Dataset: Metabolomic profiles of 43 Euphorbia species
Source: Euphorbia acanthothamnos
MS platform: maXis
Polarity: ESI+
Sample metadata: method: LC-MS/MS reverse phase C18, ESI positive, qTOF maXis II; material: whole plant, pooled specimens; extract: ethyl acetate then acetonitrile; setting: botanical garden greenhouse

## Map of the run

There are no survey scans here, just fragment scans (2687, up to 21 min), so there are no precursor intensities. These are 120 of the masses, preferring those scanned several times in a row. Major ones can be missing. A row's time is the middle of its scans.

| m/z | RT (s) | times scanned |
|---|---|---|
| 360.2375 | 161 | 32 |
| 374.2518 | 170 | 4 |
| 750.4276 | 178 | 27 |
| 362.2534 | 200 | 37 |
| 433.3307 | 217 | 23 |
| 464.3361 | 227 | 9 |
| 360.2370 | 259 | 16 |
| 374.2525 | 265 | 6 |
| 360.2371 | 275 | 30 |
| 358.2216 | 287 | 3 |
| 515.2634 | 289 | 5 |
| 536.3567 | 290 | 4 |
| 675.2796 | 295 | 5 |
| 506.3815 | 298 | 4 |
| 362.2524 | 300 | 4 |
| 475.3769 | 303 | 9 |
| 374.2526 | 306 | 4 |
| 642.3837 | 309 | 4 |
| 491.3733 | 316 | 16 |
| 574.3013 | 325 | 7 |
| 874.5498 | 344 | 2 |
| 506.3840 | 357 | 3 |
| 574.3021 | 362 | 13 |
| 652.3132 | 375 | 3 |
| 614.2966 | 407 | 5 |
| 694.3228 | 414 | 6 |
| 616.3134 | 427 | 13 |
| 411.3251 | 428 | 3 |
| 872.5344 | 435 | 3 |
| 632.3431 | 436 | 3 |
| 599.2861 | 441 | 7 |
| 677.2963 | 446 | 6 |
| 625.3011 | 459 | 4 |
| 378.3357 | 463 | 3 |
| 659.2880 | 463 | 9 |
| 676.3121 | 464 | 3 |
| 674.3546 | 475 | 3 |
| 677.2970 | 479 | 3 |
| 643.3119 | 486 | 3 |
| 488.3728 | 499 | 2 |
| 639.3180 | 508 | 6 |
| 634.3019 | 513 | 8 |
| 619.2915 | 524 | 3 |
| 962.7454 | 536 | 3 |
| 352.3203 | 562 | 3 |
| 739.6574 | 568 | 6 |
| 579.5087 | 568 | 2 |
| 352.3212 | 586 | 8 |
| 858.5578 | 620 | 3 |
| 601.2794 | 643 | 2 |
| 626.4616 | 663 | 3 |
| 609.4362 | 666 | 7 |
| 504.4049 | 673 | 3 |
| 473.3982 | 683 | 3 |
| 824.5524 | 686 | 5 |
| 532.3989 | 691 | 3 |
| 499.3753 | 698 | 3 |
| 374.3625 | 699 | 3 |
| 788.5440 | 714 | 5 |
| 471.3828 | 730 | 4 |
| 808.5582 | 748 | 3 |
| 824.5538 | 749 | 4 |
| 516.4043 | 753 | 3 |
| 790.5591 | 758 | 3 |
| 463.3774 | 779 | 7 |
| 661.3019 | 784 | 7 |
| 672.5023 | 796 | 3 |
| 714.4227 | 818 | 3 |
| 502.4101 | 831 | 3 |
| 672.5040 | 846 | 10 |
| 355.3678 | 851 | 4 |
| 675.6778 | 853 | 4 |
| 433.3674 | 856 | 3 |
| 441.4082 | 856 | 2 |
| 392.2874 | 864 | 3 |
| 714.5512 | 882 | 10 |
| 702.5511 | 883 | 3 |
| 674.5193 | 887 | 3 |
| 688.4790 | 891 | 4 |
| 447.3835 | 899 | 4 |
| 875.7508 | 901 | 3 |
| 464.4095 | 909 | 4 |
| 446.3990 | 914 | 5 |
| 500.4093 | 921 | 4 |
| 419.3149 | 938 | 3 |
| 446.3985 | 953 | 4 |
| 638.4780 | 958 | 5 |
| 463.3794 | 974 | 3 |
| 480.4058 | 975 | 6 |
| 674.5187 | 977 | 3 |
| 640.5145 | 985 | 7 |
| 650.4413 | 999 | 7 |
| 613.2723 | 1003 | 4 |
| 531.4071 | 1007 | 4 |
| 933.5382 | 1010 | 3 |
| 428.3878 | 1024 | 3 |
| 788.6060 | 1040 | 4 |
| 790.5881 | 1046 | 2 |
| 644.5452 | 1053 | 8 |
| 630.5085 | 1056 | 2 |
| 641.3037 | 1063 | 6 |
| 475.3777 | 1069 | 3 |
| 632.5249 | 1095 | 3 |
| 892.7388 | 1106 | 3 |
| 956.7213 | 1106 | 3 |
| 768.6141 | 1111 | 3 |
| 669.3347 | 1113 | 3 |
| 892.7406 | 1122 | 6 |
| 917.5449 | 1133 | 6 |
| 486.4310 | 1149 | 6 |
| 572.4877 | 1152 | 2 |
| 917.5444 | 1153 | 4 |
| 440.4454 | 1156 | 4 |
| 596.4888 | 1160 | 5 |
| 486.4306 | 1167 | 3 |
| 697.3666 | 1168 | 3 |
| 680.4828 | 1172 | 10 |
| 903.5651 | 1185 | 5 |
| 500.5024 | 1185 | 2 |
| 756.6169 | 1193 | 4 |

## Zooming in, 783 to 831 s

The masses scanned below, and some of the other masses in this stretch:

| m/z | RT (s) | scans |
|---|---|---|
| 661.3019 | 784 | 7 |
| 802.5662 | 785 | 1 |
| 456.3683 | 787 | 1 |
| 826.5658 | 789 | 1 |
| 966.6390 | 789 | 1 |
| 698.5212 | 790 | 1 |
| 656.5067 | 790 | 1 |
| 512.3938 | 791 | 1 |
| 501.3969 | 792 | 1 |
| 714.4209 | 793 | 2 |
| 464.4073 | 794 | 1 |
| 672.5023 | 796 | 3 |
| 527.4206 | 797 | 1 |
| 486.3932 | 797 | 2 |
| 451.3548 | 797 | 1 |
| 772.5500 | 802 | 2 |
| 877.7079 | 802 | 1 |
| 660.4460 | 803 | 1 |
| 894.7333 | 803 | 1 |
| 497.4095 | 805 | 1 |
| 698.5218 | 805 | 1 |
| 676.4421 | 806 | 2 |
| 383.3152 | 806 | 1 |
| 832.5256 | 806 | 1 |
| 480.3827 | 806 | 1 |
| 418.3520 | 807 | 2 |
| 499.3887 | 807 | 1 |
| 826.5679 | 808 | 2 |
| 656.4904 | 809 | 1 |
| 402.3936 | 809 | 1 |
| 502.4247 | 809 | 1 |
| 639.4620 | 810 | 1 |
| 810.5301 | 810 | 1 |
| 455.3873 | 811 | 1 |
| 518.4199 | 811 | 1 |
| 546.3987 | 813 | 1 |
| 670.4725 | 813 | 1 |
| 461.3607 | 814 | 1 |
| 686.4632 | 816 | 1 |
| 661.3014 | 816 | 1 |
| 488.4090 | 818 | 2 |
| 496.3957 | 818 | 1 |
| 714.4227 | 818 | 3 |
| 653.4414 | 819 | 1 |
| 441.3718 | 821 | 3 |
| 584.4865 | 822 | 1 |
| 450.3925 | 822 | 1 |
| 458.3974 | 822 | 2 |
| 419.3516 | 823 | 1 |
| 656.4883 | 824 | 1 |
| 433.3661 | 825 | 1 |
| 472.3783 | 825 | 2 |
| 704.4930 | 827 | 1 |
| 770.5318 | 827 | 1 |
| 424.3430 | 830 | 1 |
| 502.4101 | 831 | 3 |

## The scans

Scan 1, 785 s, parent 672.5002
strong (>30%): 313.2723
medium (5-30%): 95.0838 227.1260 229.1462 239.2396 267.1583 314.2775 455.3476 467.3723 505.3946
Not annotated.

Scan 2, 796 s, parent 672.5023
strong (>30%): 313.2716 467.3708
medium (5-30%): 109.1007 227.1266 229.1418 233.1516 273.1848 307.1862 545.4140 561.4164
Fragments with one fitting formula: 109.1007 C8H13+.

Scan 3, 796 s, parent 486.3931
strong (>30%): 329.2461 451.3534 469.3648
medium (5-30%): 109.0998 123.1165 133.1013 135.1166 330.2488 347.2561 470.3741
The ion is C31H52NO3+.
Fragment ions: 109.0998 C8H13+ | 123.1165 C9H15+ | 133.1013 C10H13+ | 135.1166 C10H15+ | 329.2461 C22H33O2+ | 347.2561 C22H35O3+ | 451.3534 C31H47O2+ (loss of H2O + NH3) | 469.3648 C31H49O3+ (loss of NH3)

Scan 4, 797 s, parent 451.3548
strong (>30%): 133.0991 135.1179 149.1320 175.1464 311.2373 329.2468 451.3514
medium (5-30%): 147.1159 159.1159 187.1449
Fragments with one fitting formula: 159.1159 C12H15+, 149.1320 C11H17+, 147.1159 C11H15+.

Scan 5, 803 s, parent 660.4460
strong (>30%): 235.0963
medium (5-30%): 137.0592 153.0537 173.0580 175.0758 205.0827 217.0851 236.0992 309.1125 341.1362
Likely formula C38H58O8 ([M+NH4]+, ion C38H62NO8+).

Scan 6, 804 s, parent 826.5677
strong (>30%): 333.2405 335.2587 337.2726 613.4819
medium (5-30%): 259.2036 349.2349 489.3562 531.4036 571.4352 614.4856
Not annotated.

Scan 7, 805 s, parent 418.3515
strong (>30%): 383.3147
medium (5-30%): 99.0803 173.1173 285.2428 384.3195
Likely formula C23H44O5 ([M+NH4]+, ion C23H48NO5+). Class: Glycerolipids.
Fragment ions: 99.0803 C6H11O+ | 285.2428 C20H31N+• | 383.3147 C23H43O4+ (loss of H2O + NH3)

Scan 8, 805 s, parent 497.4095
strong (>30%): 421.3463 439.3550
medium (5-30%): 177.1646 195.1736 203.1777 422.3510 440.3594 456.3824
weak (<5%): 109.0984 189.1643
Ion formula probably C32H53N2O2+. This ion alone may not settle the call.
Fragment ions: 195.1736 C13H23O+ | 203.1777 C15H23+ | 439.3550 C30H47O2+ (loss of C2H6N2) | 456.3824 C30H50NO2+ (loss of C2H3N)

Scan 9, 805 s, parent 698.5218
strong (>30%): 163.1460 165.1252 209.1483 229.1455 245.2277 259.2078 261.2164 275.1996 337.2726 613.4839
No confident match or formula.

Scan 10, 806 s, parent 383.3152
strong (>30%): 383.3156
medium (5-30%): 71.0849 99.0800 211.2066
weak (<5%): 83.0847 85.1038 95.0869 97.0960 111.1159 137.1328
Comes out with scan 7, and the two masses fit one molecule, C23H44O5, as [M+NH4]+ there and [M+H-H2O]+ here. Without that clue: Fragments with one fitting formula: 111.1159 C8H15+, 99.0800 C6H11O+, 83.0847 C6H11+, 71.0849 C5H11+.

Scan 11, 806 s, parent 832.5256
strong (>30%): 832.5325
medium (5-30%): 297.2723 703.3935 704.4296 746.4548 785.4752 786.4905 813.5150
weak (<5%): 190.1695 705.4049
No confident match or formula.

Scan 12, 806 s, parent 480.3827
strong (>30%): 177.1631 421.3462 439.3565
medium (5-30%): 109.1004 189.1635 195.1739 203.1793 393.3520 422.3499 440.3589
Ion formula probably C32H50NO2+.

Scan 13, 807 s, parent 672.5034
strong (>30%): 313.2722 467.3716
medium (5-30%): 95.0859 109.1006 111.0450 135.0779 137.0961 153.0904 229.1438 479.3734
Fragments with one fitting formula: 153.0904 C9H13O2+, 109.1006 C8H13+.

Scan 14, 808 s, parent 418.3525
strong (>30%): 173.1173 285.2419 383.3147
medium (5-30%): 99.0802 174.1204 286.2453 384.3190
The ion is C23H48NO5+.

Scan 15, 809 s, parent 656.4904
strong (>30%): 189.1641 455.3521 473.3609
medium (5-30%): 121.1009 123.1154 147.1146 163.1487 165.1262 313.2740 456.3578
Likely formula C40H62O6 ([M+NH4]+, ion C40H66NO6+).

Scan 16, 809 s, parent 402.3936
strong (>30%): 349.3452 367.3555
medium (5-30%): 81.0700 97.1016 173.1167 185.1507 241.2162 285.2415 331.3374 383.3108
Likely formula C24H48O3 ([M+NH4]+, ion C24H52NO3+). Class: Fatty Acyls.
Fragment ions: 81.0700 C6H9+ | 173.1167 C9H17O3+ | 349.3452 C24H45O+ (loss of 2 H2O + NH3) | 367.3555 C24H47O2+ (loss of H2O + NH3)

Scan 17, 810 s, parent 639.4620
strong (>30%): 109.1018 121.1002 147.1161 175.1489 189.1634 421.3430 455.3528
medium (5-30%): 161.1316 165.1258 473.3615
Comes out with scan 15, and the two masses fit one molecule, C40H62O6, as [M+NH4]+ there and [M+H]+ here. That would make the ion C40H63O6+.
Fragment ions: 147.1161 C11H15+ | 165.1258 C11H17O+ | 189.1634 C14H21+ | 421.3430 C30H45O+ | 473.3615 C30H49O4+

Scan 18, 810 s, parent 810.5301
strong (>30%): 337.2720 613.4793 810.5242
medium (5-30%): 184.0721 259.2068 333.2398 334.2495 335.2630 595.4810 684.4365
No confident match or formula.

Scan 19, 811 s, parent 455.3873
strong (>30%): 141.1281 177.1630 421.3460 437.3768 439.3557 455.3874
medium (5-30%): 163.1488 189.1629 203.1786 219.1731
The ion is C31H51O2+.
Fragment ions: 177.1630 C13H21+ | 189.1629 C14H21+ | 203.1786 C15H23+ | 219.1731 C15H23O+ | 437.3768 C31H49O+ (loss of H2O) | 439.3557 C30H47O2+ (loss of CH4) | 455.3874 C31H51O2+ precursor

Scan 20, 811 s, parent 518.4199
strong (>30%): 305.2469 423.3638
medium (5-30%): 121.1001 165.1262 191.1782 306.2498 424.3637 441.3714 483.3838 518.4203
Likely formula C32H52O4 ([M+NH4]+, ion C32H56NO4+).
Fragment ions: 165.1262 C11H17O+ | 191.1782 C14H23+ | 305.2469 C20H33O2+ | 441.3714 C30H49O2+ (loss of C2H7NO2) | 518.4203 C32H56NO4+ precursor

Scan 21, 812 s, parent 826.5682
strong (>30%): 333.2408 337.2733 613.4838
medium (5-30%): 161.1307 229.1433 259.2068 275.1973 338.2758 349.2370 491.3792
Unknown.

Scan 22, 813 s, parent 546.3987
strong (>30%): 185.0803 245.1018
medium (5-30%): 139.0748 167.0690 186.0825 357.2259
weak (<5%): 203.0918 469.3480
Likely formula C29H52O8 ([M+NH4]+, ion C29H56NO8+).
Fragment ions: 139.0748 C8H11O2+ | 167.0690 C9H11O3+ | 185.0803 C9H13O4+ | 357.2259 C19H33O6+ | 469.3480 C27H49O6+ (loss of C2H7NO2)

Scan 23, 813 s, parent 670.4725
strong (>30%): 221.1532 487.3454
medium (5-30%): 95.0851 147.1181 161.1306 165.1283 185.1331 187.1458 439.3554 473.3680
Fragments with one fitting formula: 95.0851 C7H11+.

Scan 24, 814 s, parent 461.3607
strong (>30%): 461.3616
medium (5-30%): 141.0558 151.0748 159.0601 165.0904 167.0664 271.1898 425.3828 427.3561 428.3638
Ion formula probably C29H49O4+.

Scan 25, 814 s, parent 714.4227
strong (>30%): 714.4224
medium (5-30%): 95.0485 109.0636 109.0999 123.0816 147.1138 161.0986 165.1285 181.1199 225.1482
Fragments with one fitting formula: 109.0999 C8H13+, 95.0485 C6H7O+.

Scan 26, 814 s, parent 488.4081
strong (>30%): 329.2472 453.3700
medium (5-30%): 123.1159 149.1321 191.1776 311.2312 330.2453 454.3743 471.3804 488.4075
Ion formula probably C31H54NO3+.
Fragment ions: 123.1159 C9H15+ | 149.1321 C11H17+ | 191.1776 C14H23+ | 453.3700 C31H49O2+ (loss of H2O + NH3) | 471.3804 C31H51O3+ (loss of NH3) | 488.4075 C31H54NO3+ precursor

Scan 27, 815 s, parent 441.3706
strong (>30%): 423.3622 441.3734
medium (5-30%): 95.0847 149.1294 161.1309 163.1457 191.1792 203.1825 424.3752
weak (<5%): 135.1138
Fragments with one fitting formula: 95.0847 C7H11+.

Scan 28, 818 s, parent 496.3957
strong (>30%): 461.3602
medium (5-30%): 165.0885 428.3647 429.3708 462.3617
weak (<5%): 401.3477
Likely formula C29H50O5 ([M+NH4]+, ion C29H54NO5+).
Fragment ions: 461.3602 C29H49O4+ (loss of H2O + NH3)

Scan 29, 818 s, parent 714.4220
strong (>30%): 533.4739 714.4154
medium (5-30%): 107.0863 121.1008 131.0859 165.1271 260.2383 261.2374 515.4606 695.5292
Not annotated.

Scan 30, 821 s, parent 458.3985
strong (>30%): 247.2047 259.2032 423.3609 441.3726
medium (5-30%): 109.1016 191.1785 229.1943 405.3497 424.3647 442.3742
Likely formula C30H48O2 ([M+NH4]+, ion C30H52NO2+).
Fragment ions: 191.1785 C14H23+ | 229.1943 C17H25+ | 247.2047 C17H27O+ | 259.2032 C18H27O+ | 405.3497 C30H45+ (loss of 2 H2O + NH3) | 423.3609 C30H47O+ (loss of H2O + NH3)

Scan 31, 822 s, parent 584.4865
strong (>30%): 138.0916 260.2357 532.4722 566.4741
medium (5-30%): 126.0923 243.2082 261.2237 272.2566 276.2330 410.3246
Likely formula C34H65NO6 ([M+H]+, ion C34H66NO6+).

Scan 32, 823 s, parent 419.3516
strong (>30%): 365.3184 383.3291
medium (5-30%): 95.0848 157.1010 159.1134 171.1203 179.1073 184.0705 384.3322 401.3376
Losses from the precursor: 2 H2O to 383.3291, 3 H2O to 365.3184. Ranked ion formulas (unconfirmed): C27H47O3+, score 0.94. Under C27H47O3+: assigned ions: 401.3376 C27H45O2+, 383.3291 C27H43O+, 365.3184 C27H41+, 157.1010 C12H13+, 95.0848 C7H11+.

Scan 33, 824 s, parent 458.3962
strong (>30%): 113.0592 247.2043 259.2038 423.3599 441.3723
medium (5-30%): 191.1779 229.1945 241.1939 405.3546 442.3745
Likely formula C30H48O2 ([M+NH4]+, ion C30H52NO2+). A better scan would help confirm this.
Fragment ions: 113.0592 C6H9O2+ | 191.1779 C14H23+ | 229.1945 C17H25+ | 241.1939 C18H25+ | 247.2043 C17H27O+ | 259.2038 C18H27O+ | 423.3599 C30H47O+ (loss of H2O + NH3)

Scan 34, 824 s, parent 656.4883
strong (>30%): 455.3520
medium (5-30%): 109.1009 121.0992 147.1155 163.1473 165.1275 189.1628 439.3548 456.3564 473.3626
Fragments with one fitting formula: 163.1473 C12H19+, 147.1155 C11H15+, 109.1009 C8H13+.

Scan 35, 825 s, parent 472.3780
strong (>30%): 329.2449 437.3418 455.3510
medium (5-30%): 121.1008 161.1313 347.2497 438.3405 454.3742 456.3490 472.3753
No confident match or formula.

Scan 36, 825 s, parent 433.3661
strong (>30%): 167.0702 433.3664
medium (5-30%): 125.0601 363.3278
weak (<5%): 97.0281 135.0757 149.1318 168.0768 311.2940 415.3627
Fragments with one fitting formula: 149.1318 C11H17+, 97.0281 C5H5O2+.

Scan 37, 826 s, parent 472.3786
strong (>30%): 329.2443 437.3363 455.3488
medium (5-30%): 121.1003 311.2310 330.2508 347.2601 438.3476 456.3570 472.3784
Losses from the precursor: NH3 to 455.3488.

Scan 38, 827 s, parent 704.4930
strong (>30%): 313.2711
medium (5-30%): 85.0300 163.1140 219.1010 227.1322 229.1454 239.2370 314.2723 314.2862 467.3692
Ion formula probably C37H70NO11+. A better scan would help confirm this.
Fragment ions: 219.1010 C13H15O3+ | 229.1454 C15H19NO+• | 313.2711 C19H37O3+ | 467.3692 C28H51O5+

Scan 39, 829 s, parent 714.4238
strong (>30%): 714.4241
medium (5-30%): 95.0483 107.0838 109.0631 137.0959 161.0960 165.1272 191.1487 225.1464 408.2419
Fragments with one fitting formula: 137.0959 C9H13O+.

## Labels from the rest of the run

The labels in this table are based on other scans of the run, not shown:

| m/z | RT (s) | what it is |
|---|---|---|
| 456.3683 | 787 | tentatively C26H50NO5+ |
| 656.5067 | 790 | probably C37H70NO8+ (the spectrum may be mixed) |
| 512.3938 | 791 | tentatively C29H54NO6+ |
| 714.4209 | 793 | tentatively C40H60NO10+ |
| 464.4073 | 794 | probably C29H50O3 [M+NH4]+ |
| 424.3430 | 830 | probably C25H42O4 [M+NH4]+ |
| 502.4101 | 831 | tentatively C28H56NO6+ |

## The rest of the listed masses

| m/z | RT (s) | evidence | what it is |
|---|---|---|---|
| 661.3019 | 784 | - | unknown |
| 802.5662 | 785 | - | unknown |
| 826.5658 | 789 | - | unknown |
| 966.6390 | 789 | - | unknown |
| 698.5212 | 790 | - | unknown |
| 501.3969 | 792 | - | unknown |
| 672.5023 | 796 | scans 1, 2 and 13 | unknown |
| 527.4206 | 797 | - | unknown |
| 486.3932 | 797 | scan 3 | C31H52NO3+ |
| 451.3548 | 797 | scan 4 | unknown |
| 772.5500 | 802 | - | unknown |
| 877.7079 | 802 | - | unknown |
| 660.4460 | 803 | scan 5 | probably C38H58O8 [M+NH4]+ |
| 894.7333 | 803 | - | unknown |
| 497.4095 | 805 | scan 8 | tentatively C32H53N2O2+ |
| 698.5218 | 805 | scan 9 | unknown |
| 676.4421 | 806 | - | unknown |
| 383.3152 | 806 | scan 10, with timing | probably [M+H-H2O]+ of the molecule that gives 418.3520 (C23H44O5) |
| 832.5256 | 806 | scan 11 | unknown |
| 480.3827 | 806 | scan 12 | tentatively C32H50NO2+ |
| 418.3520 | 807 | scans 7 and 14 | probably C23H44O5 [M+NH4]+ |
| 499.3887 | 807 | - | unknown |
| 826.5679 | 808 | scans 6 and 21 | unknown |
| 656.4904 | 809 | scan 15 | probably C40H62O6 [M+NH4]+ |
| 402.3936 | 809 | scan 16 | probably C24H48O3 [M+NH4]+ |
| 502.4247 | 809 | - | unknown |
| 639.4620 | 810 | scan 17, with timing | probably [M+H]+ of the molecule that gives 656.4904 (C40H62O6) |
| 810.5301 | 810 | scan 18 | unknown |
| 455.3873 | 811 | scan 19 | C31H51O2+ |
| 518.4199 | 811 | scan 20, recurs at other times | probably C32H52O4 [M+NH4]+ (perhaps background, or a peak's tail) |
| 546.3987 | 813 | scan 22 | probably C29H52O8 [M+NH4]+ |
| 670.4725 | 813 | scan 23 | unknown |
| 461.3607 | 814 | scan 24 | tentatively C29H49O4+ |
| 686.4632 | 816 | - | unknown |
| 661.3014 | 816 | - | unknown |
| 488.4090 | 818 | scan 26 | tentatively C31H54NO3+ |
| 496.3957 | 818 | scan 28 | probably C29H50O5 [M+NH4]+ |
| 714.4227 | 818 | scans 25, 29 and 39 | unknown |
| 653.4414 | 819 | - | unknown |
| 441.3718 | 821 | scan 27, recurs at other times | unknown (perhaps background, or a peak's tail) |
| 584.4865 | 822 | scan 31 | probably C34H65NO6 [M+H]+ |
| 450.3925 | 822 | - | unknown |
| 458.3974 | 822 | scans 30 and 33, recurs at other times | probably C30H48O2 [M+NH4]+ (perhaps background, or a peak's tail) |
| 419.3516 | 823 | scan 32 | unknown |
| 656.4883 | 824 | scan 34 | unknown |
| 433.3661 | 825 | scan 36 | unknown |
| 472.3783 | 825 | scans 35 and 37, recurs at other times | unknown (perhaps background, or a peak's tail) |
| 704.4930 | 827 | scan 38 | tentatively C37H70NO11+ |
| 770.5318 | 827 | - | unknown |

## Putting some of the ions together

- At 807 s, 2 masses probably come from one molecule, C23H44O5: 418.3520 [M+NH4]+ and 383.3152 [M+H-H2O]+.
- At 809 s, 2 masses probably come from one molecule, C40H62O6: 656.4904 [M+NH4]+ and 639.4620 [M+H]+.